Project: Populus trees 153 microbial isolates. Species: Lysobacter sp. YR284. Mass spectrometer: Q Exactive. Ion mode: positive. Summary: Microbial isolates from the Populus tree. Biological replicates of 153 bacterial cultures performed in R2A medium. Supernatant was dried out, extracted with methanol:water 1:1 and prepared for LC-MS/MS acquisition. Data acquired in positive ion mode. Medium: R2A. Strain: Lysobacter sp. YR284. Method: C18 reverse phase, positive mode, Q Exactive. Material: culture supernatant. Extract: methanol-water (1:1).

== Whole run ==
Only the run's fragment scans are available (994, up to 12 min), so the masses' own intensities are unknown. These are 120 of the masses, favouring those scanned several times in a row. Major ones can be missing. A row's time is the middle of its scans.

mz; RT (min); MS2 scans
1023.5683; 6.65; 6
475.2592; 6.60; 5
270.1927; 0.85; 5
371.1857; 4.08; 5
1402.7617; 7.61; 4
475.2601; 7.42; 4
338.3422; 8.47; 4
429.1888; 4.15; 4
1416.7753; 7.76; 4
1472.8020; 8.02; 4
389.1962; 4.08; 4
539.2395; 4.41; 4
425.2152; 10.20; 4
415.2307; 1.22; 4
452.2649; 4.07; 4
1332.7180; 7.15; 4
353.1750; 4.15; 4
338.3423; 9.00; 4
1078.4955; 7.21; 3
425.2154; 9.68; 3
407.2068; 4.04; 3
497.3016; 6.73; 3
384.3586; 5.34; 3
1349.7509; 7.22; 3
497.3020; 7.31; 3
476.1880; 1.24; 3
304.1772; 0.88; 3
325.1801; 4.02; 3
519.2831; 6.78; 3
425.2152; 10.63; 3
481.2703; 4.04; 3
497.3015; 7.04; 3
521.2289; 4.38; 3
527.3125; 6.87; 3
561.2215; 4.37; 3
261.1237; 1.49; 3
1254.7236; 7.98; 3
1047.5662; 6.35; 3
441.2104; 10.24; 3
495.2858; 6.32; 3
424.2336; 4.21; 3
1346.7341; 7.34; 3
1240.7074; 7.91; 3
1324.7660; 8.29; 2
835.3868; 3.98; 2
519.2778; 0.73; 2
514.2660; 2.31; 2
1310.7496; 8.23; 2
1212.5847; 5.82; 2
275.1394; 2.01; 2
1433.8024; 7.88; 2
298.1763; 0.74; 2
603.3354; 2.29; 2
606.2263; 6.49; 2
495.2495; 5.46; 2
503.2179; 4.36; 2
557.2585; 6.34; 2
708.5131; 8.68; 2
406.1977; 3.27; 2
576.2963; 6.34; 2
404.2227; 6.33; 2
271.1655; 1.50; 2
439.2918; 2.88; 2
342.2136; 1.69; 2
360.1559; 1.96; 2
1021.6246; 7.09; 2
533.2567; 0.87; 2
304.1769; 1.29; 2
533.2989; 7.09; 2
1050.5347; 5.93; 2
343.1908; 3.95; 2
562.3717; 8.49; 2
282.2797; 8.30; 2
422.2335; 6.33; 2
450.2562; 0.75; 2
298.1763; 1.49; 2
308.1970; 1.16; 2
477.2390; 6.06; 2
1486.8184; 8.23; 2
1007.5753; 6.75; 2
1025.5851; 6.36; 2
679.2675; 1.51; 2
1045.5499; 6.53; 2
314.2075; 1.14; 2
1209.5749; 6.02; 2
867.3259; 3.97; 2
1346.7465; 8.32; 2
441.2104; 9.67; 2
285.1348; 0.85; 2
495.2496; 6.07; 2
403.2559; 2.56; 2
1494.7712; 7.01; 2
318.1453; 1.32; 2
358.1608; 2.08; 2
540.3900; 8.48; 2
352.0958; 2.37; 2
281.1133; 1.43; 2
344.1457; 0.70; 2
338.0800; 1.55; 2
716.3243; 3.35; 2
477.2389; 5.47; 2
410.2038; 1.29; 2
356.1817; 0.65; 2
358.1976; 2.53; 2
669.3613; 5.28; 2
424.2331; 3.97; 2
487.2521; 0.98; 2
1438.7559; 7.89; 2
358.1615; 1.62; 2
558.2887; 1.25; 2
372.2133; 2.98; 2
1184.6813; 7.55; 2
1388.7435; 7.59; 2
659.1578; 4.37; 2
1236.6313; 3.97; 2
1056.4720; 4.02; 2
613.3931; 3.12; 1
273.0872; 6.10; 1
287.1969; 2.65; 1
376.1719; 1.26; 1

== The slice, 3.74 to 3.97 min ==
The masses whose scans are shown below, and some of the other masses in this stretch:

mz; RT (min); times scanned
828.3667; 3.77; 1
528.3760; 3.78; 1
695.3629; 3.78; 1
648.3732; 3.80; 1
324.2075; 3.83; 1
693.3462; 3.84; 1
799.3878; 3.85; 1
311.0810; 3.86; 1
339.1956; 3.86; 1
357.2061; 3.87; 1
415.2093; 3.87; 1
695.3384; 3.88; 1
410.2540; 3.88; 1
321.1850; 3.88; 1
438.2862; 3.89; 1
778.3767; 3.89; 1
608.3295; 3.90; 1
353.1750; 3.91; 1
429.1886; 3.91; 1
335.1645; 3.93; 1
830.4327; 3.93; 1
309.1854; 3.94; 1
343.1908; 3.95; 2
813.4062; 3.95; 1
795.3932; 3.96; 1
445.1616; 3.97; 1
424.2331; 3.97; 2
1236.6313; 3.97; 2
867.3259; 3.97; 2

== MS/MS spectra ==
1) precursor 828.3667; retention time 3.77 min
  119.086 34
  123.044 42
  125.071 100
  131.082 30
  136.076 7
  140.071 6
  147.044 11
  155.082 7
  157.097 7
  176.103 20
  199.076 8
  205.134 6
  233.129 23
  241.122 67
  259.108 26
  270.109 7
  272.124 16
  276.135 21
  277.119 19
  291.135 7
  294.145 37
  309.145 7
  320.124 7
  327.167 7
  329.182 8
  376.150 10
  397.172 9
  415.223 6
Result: Fragments with one fitting formula: 157.097 C7H13N2O2+, 155.082 C7H11N2O2+, 140.071 C7H10NO2+, 136.076 C8H10NO+, 131.082 C5H11N2O2+, 125.071 C6H9N2O+, 123.044 C7H7O2+, 119.086 C9H11+.

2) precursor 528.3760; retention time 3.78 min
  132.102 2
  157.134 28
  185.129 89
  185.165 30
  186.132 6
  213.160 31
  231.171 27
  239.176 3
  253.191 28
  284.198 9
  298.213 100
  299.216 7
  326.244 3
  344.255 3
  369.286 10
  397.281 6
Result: Ion C26H50N5O6+, likely [M+H]+ of C26H49N5O6; structure open.
Assigned peaks:
  m/z 157.134 C8H17N2O+
  m/z 185.129 C9H17N2O2+
  m/z 185.165 C10H21N2O+
  m/z 213.160 C11H21N2O2+
  m/z 231.171 C11H23N2O3+
  m/z 253.191 C14H25N2O2+
  m/z 284.198 C14H26N3O3+
  m/z 298.213 C15H28N3O3+
  m/z 369.286 C19H37N4O3+ (C7H13NO3 lost)
  m/z 397.281 C20H37N4O4+ (C6H13NO2 lost)

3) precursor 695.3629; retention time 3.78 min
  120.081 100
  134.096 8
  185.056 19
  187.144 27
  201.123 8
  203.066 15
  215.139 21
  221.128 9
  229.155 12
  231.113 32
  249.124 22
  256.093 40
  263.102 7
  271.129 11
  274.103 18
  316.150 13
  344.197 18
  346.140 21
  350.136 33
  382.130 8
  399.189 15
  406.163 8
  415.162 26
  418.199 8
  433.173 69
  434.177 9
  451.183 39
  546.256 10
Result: Fragments with one fitting formula: 134.096 C9H12N+, 120.081 C8H10N+. Possible markers: 120.081 (phenylalanine immonium).

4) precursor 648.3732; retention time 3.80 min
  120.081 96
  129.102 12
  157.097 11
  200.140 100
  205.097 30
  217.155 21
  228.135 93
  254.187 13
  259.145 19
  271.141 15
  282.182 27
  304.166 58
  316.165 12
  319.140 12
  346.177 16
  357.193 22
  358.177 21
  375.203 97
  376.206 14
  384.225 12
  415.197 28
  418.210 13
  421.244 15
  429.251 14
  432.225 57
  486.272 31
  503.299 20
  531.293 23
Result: Best ion formula, uncertain: C31H50N7O8+.
Assigned peaks:
  m/z 120.081 C8H10N+
  m/z 129.102 C6H13N2O+
  m/z 157.097 C7H13N2O2+
  m/z 200.140 C9H18N3O2+
  m/z 205.097 C11H13N2O2+
  m/z 217.155 C10H21N2O3+
  m/z 228.135 C10H18N3O3+
  m/z 254.187 C13H24N3O2+
  m/z 259.145 C15H19N2O2+
  m/z 271.141 C11H19N4O4+
  m/z 282.182 C14H24N3O3+
  m/z 304.166 C16H22N3O3+
  m/z 316.165 C17H22N3O3+
  m/z 357.193 C19H25N4O3+
  m/z 358.177 C19H24N3O4+
  m/z 384.225 C17H30N5O5+
  m/z 415.197 C21H27N4O5+
  m/z 418.210 C20H28N5O5+
  m/z 421.244 C21H33N4O5+
  m/z 429.251 C23H33N4O4+
  m/z 432.225 C21H30N5O5+
  m/z 486.272 C25H36N5O5+ (C6H14N2O3 lost)
  m/z 503.299 C25H39N6O5+ (C6H11NO3 lost)
  m/z 531.293 C26H39N6O6+ (C5H11NO2 lost)

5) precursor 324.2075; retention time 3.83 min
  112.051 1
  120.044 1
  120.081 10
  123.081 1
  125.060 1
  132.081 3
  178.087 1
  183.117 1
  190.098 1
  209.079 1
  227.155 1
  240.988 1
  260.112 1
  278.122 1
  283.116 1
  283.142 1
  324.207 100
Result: Best ion formula, uncertain: C20H26N3O+.
Assigned peaks:
  m/z 112.051 C4H6N3O+
  m/z 120.044 C7H6NO+
  m/z 120.081 C8H10N+
  m/z 123.081 C8H11O+
  m/z 132.081 C9H10N+ (C11H16N2O lost)
  m/z 183.117 C14H15+ (C6H11N3O lost)
  m/z 190.098 C10H12N3O+ (C10H14 lost)
  m/z 227.155 C15H19N2+ (C5H7NO lost)
  m/z 324.207 precursor

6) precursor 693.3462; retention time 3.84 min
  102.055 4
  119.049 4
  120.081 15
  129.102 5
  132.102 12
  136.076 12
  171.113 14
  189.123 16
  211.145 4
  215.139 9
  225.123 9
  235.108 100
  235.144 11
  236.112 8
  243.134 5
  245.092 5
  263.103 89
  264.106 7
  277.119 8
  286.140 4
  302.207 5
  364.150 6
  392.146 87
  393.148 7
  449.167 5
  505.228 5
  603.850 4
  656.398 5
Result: Fragments with one fitting formula: 171.113 C8H15N2O2+, 136.076 C8H10NO+, 132.102 C6H14NO2+, 129.102 C6H13N2O+, 120.081 C8H10N+.

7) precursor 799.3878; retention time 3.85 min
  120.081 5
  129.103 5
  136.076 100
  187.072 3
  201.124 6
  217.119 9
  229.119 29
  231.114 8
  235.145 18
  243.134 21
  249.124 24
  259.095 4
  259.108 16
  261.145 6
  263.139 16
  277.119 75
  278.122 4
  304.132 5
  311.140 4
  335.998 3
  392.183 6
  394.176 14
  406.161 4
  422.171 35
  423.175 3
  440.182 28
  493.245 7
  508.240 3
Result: Best ion formula, uncertain: C39H55N6O12+.
Assigned peaks:
  m/z 120.081 C8H10N+
  m/z 129.103 C6H13N2O+
  m/z 136.076 C8H10NO+
  m/z 201.124 C9H17N2O3+
  m/z 217.119 C9H17N2O4+
  m/z 229.119 C10H17N2O4+
  m/z 231.114 C13H15N2O2+
  m/z 235.145 C13H19N2O2+
  m/z 243.134 C11H19N2O4+
  m/z 249.124 C13H17N2O3+
  m/z 259.095 C11H11N6O2+
  m/z 259.108 C14H15N2O3+
  m/z 263.139 C14H19N2O3+
  m/z 277.119 C14H17N2O4+
  m/z 311.140 C18H19N2O3+
  m/z 392.183 C19H26N3O6+
  m/z 394.176 C22H24N3O4+
  m/z 422.171 C23H24N3O5+
  m/z 440.182 C23H26N3O6+

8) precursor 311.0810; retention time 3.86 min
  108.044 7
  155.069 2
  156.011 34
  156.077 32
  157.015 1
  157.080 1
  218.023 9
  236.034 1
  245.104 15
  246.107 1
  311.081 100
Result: Level 2: Sulfadimethoxine | C12H14N4O4S | [M+H]+ | COc1cc(NS(=O)(=O)c2ccc(N)cc2)nc(OC)n1.
Assigned peaks:
  m/z 108.044 C6H6NO+
  m/z 156.011 C6H6NO2S+ (C6H9N3O2 lost)
  m/z 156.077 C6H10N3O2+ (C6H5NO2S lost)
  m/z 218.023 C6H8N3O4S+ (C6H7N lost)
  m/z 245.104 C12H13N4O2+ (H2O2S lost)
  m/z 311.081 precursor

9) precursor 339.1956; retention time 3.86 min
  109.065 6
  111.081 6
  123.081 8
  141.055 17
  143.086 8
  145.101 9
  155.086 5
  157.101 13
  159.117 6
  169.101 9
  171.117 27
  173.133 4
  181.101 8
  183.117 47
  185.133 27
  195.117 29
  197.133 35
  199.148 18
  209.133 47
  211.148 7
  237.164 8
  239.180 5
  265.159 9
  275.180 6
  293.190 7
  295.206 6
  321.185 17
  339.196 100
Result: Composition C22H27O3+; not identified further.
Assigned peaks:
  m/z 109.065 C7H9O+
  m/z 111.081 C7H11O+
  m/z 123.081 C8H11O+
  m/z 141.055 C7H9O3+ (C15H18 lost)
  m/z 143.086 C11H11+ (C11H16O3 lost)
  m/z 145.101 C11H13+ (C11H14O3 lost)
  m/z 155.086 C12H11+ (C10H16O3 lost)
  m/z 157.101 C12H13+ (C10H14O3 lost)
  m/z 159.117 C12H15+ (C10H12O3 lost)
  m/z 169.101 C13H13+ (C9H14O3 lost)
  m/z 171.117 C13H15+ (C9H12O3 lost)
  m/z 173.133 C13H17+ (C9H10O3 lost)
  m/z 181.101 C14H13+ (C8H14O3 lost)
  m/z 183.117 C14H15+ (C8H12O3 lost)
  m/z 185.133 C14H17+ (C8H10O3 lost)
  m/z 195.117 C15H15+ (C7H12O3 lost)
  m/z 197.133 C15H17+ (C7H10O3 lost)
  m/z 199.148 C15H19+ (C7H8O3 lost)
  m/z 209.133 C16H17+ (C6H10O3 lost)
  m/z 211.148 C16H19+ (C6H8O3 lost)
  m/z 237.164 C18H21+ (C4H6O3 lost)
  m/z 239.180 C18H23+ (C4H4O3 lost)
  m/z 265.159 C19H21O+ (C3H6O2 lost)
  m/z 275.180 C21H23+ (CH2O2 + H2O lost)
  m/z 293.190 C21H25O+ (CH2O2 lost)
  m/z 295.206 C21H27O+ (CO2 lost)
  m/z 321.185 C22H25O2+ (H2O lost)
  m/z 339.196 precursor

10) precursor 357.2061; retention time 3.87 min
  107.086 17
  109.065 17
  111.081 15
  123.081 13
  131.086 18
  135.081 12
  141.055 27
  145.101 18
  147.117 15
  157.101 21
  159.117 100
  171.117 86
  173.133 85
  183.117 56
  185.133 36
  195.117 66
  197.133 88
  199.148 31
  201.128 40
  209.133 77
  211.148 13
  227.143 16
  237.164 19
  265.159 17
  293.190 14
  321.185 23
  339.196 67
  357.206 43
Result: Composition C22H29O4+; not identified further.
Assigned peaks:
  m/z 107.086 C8H11+
  m/z 109.065 C7H9O+
  m/z 111.081 C7H11O+
  m/z 123.081 C8H11O+
  m/z 131.086 C10H11+
  m/z 135.081 C9H11O+
  m/z 141.055 C7H9O3+
  m/z 145.101 C11H13+
  m/z 147.117 C11H15+
  m/z 157.101 C12H13+
  m/z 159.117 C12H15+ (C10H14O4 lost)
  m/z 171.117 C13H15+ (C9H14O4 lost)
  m/z 173.133 C13H17+ (C9H12O4 lost)
  m/z 183.117 C14H15+ (C8H14O4 lost)
  m/z 185.133 C14H17+ (C8H12O4 lost)
  m/z 195.117 C15H15+ (C7H14O4 lost)
  m/z 197.133 C15H17+ (C7H12O4 lost)
  m/z 199.148 C15H19+ (C7H10O4 lost)
  m/z 201.128 C14H17O+ (C8H12O3 lost)
  m/z 209.133 C16H17+ (C6H12O4 lost)
  m/z 211.148 C16H19+ (C6H10O4 lost)
  m/z 227.143 C16H19O+ (C6H10O3 lost)
  m/z 237.164 C18H21+ (C4H8O4 lost)
  m/z 265.159 C19H21O+ (C3H8O3 lost)
  m/z 293.190 C21H25O+ (CH2O2 + H2O lost)
  m/z 321.185 C22H25O2+ (2 H2O lost)
  m/z 339.196 C22H27O3+ (H2O lost)
  m/z 357.206 precursor

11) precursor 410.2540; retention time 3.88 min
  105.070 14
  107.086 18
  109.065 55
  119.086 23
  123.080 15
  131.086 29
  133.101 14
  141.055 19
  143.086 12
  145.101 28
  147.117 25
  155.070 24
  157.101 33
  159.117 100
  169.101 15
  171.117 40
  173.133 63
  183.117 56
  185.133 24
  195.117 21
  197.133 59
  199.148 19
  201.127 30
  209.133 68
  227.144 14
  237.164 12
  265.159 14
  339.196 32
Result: Ion C22H36NO6+, likely [M+NH4]+ of C22H32O6; structure open.
Assigned peaks:
  m/z 105.070 C8H9+
  m/z 107.086 C8H11+
  m/z 109.065 C7H9O+
  m/z 119.086 C9H11+
  m/z 123.080 C8H11O+
  m/z 131.086 C10H11+
  m/z 133.101 C10H13+
  m/z 141.055 C7H9O3+
  m/z 143.086 C11H11+
  m/z 145.101 C11H13+
  m/z 147.117 C11H15+
  m/z 155.070 C8H11O3+
  m/z 157.101 C12H13+
  m/z 159.117 C12H15+
  m/z 169.101 C13H13+
  m/z 171.117 C13H15+
  m/z 173.133 C13H17+
  m/z 183.117 C14H15+
  m/z 185.133 C14H17+
  m/z 195.117 C15H15+
  m/z 197.133 C15H17+
  m/z 199.148 C15H19+
  m/z 201.127 C14H17O+
  m/z 209.133 C16H17+
  m/z 265.159 C19H21O+
  m/z 339.196 C22H27O3+

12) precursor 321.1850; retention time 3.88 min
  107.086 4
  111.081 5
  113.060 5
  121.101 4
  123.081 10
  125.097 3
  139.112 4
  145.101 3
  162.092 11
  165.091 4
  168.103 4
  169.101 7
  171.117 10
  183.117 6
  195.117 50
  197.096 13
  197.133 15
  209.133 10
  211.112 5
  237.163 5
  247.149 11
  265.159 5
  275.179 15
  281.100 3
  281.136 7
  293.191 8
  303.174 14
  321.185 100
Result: Composition C22H25O2+; not identified further.
Assigned peaks:
  m/z 107.086 C8H11+
  m/z 111.081 C7H11O+
  m/z 113.060 C6H9O2+
  m/z 121.101 C9H13+
  m/z 123.081 C8H11O+ (C14H14O lost)
  m/z 125.097 C8H13O+ (C14H12O lost)
  m/z 139.112 C9H15O+ (C13H10O lost)
  m/z 145.101 C11H13+ (C11H12O2 lost)
  m/z 165.091 C10H13O2+ (C12H12 lost)
  m/z 169.101 C13H13+ (C9H12O2 lost)
  m/z 171.117 C13H15+ (C9H10O2 lost)
  m/z 183.117 C14H15+ (C8H10O2 lost)
  m/z 195.117 C15H15+ (C7H10O2 lost)
  m/z 197.096 C14H13O+ (C8H12O lost)
  m/z 197.133 C15H17+ (C7H8O2 lost)
  m/z 209.133 C16H17+ (C6H8O2 lost)
  m/z 211.112 C15H15O+ (C7H10O lost)
  m/z 247.149 C19H19+ (C3H6O2 lost)
  m/z 265.159 C19H21O+ (C3H4O lost)
  m/z 275.179 C21H23+ (CH2O2 lost)
  m/z 293.191 C21H25O+ (CO lost)
  m/z 303.174 C22H23O+ (H2O lost)
  m/z 321.185 precursor

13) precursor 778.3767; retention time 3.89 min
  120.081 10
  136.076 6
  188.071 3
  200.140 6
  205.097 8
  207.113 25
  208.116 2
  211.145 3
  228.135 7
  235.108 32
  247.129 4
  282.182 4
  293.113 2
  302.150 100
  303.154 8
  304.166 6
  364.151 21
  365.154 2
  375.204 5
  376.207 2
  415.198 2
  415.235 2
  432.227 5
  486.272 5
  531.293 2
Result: Best ion formula, uncertain: C39H52N7O10+.
Assigned peaks:
  m/z 120.081 C8H10N+
  m/z 136.076 C8H10NO+
  m/z 200.140 C9H18N3O2+
  m/z 205.097 C11H13N2O2+
  m/z 207.113 C11H15N2O2+
  m/z 228.135 C10H18N3O3+
  m/z 235.108 C12H15N2O3+
  m/z 247.129 C10H19N2O5+
  m/z 302.150 C16H20N3O3+
  m/z 304.166 C16H22N3O3+
  m/z 375.204 C19H27N4O4+

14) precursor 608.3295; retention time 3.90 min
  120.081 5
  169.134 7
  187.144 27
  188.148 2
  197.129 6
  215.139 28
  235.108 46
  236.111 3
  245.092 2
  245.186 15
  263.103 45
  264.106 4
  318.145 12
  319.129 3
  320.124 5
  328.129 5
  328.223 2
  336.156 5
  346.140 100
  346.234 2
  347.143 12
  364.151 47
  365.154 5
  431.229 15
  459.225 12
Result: Ion C29H46N5O9+, likely [M+H]+ of C29H45N5O9; structure open. Class: Carboxylic acids and derivatives.
Assigned peaks:
  m/z 120.081 C8H10N+
  m/z 169.134 C9H17N2O+
  m/z 187.144 C9H19N2O2+
  m/z 197.129 C10H17N2O2+
  m/z 215.139 C10H19N2O3+
  m/z 235.108 C12H15N2O3+
  m/z 245.186 C12H25N2O3+
  m/z 263.103 C13H15N2O4+
  m/z 318.145 C16H20N3O4+
  m/z 320.124 C15H18N3O5+
  m/z 328.129 C17H18N3O4+
  m/z 336.156 C16H22N3O5+
  m/z 346.140 C17H20N3O5+
  m/z 364.151 C17H22N3O6+
  m/z 459.225 C23H31N4O6+ (C6H15NO3 lost)

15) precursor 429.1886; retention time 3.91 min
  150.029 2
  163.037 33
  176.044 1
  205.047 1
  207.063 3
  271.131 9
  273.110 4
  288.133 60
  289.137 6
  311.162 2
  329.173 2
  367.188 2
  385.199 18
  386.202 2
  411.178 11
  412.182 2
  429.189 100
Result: Ion C22H30NaO7+, likely [M+Na]+ of C22H30O7; structure open.
Assigned peaks:
  m/z 163.037 C7H8NaO3+
  m/z 207.063 C9H12NaO4+
  m/z 271.131 C15H20NaO3+ (C7H10O4 lost)
  m/z 273.110 C14H18NaO4+ (C8H12O3 lost)
  m/z 288.133 C15H21NaO4+•
  m/z 385.199 C21H30NaO5+ (CO2 lost)
  m/z 411.178 C22H28NaO6+ (H2O lost)
  m/z 429.189 precursor

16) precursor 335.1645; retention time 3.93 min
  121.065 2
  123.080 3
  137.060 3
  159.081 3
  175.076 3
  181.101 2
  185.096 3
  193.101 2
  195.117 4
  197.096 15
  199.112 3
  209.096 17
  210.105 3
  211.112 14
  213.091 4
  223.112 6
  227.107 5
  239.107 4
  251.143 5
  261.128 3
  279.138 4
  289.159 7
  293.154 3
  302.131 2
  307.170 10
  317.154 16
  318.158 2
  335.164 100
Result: Composition C22H23O3+; not identified further.
Assigned peaks:
  m/z 121.065 C8H9O+
  m/z 123.080 C8H11O+
  m/z 137.060 C8H9O2+ (C14H14O lost)
  m/z 159.081 C11H11O+ (C11H12O2 lost)
  m/z 175.076 C11H11O2+ (C11H12O lost)
  m/z 181.101 C14H13+ (C8H10O3 lost)
  m/z 185.096 C13H13O+ (C9H10O2 lost)
  m/z 193.101 C15H13+ (C7H10O3 lost)
  m/z 195.117 C15H15+ (C7H8O3 lost)
  m/z 197.096 C14H13O+ (C8H10O2 lost)
  m/z 199.112 C14H15O+ (C8H8O2 lost)
  m/z 209.096 C15H13O+ (C7H10O2 lost)
  m/z 210.105 C15H14O+•
  m/z 211.112 C15H15O+ (C7H8O2 lost)
  m/z 213.091 C14H13O2+ (C8H10O lost)
  m/z 223.112 C16H15O+ (C6H8O2 lost)
  m/z 227.107 C15H15O2+ (C7H8O lost)
  m/z 239.107 C16H15O2+ (C6H8O lost)
  m/z 251.143 C18H19O+ (C4H4O2 lost)
  m/z 261.128 C19H17O+ (C3H6O2 lost)
  m/z 279.138 C19H19O2+ (C3H4O lost)
  m/z 289.159 C21H21O+ (CH2O2 lost)
  m/z 293.154 C20H21O2+ (C2H2O lost)
  m/z 302.131 C21H18O2+•
  m/z 307.170 C21H23O2+ (CO lost)
  m/z 317.154 C22H21O2+ (H2O lost)
  m/z 335.164 precursor

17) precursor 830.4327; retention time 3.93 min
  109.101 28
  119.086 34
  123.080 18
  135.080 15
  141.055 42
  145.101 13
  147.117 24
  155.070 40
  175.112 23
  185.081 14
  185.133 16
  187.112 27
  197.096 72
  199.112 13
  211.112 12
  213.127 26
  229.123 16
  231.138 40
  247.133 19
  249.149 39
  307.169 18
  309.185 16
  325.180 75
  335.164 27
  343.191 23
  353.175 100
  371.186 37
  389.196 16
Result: Best ion formula, uncertain: C44H64NO14+. This ion alone may not settle the call.
Assigned peaks:
  m/z 109.101 C8H13+
  m/z 119.086 C9H11+
  m/z 123.080 C8H11O+
  m/z 135.080 C9H11O+
  m/z 141.055 C7H9O3+
  m/z 145.101 C11H13+
  m/z 147.117 C11H15+
  m/z 155.070 C8H11O3+
  m/z 175.112 C12H15O+
  m/z 185.081 C9H13O4+
  m/z 185.133 C14H17+
  m/z 187.112 C13H15O+
  m/z 197.096 C14H13O+
  m/z 199.112 C14H15O+
  m/z 211.112 C15H15O+
  m/z 213.127 C15H17O+
  m/z 229.123 C15H17O2+
  m/z 231.138 C15H19O2+
  m/z 247.133 C15H19O3+
  m/z 249.149 C15H21O3+
  m/z 307.169 C21H23O2+
  m/z 309.185 C21H25O2+
  m/z 325.180 C21H25O3+
  m/z 335.164 C22H23O3+
  m/z 343.191 C21H27O4+
  m/z 353.175 C22H25O4+
  m/z 371.186 C22H27O5+
  m/z 389.196 C22H29O6+

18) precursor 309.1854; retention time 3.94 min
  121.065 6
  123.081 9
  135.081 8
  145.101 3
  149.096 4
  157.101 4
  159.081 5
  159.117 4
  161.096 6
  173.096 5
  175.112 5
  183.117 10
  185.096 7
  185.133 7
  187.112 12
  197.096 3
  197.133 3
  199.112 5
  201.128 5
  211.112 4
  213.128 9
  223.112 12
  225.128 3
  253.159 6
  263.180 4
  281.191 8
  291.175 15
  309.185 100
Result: Composition C21H25O2+; not identified further.
Assigned peaks:
  m/z 121.065 C8H9O+ (C13H16O lost)
  m/z 123.081 C8H11O+ (C13H14O lost)
  m/z 135.081 C9H11O+ (C12H14O lost)
  m/z 145.101 C11H13+ (C10H12O2 lost)
  m/z 149.096 C10H13O+ (C11H12O lost)
  m/z 157.101 C12H13+ (C9H12O2 lost)
  m/z 159.081 C11H11O+ (C10H14O lost)
  m/z 159.117 C12H15+ (C9H10O2 lost)
  m/z 161.096 C11H13O+ (C10H12O lost)
  m/z 173.096 C12H13O+ (C9H12O lost)
  m/z 175.112 C12H15O+ (C9H10O lost)
  m/z 183.117 C14H15+ (C7H10O2 lost)
  m/z 185.096 C13H13O+ (C8H12O lost)
  m/z 185.133 C14H17+ (C7H8O2 lost)
  m/z 187.112 C13H15O+ (C8H10O lost)
  m/z 197.096 C14H13O+ (C7H12O lost)
  m/z 197.133 C15H17+ (C6H8O2 lost)
  m/z 199.112 C14H15O+ (C7H10O lost)
  m/z 201.128 C14H17O+ (C7H8O lost)
  m/z 211.112 C15H15O+ (C6H10O lost)
  m/z 213.128 C15H17O+ (C6H8O lost)
  m/z 223.112 C16H15O+ (C5H10O lost)
  m/z 225.128 C16H17O+ (C5H8O lost)
  m/z 253.159 C18H21O+ (C3H4O lost)
  m/z 263.180 C20H23+ (CH2O2 lost)
  m/z 281.191 C20H25O+ (CO lost)
  m/z 291.175 C21H23O+ (H2O lost)
  m/z 309.185 precursor

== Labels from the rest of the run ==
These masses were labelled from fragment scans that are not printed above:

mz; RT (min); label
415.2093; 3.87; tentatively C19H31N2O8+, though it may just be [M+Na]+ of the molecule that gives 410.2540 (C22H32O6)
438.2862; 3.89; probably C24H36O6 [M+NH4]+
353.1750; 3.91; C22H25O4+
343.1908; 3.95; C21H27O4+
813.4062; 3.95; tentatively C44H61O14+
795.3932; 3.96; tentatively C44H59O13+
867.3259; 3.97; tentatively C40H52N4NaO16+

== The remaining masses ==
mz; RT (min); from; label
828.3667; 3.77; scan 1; unknown
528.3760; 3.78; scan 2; probably C26H49N5O6 [M+H]+
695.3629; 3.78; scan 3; unknown
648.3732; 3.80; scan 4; tentatively C31H50N7O8+
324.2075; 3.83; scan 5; tentatively C20H26N3O+
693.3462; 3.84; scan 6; unknown
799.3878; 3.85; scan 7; tentatively C39H55N6O12+
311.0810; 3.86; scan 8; putatively Sulfadimethoxine, C12H14N4O4S [M+H]+, often an added standard
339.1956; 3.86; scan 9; C22H27O3+
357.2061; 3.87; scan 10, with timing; probably [M+H-2H2O]+ of the molecule that gives 410.2540 (C22H32O6)
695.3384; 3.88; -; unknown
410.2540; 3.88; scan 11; probably C22H32O6 [M+NH4]+
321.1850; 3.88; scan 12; C22H25O2+
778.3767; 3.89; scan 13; tentatively C39H52N7O10+
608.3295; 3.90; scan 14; probably C29H45N5O9 [M+H]+
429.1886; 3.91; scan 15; probably C22H30O7 [M+Na]+
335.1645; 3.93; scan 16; C22H23O3+
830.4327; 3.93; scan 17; tentatively C44H64NO14+
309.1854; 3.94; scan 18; C21H25O2+
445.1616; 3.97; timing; probably [M+K]+ of the molecule that gives 429.1886 (C22H30O7)
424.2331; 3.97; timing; probably [M+NH4]+ of the molecule that gives 429.1886 (C22H30O7)
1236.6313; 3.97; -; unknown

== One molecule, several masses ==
- At 3.88 min, 2 masses probably come from one molecule, C22H32O6: 410.2540 [M+NH4]+ and 357.2061 [M+H-2H2O]+.
- At 3.91 min, 3 masses probably come from one molecule, C22H30O7: 429.1886 [M+Na]+, 424.2331 [M+NH4]+ and 445.1616 [M+K]+.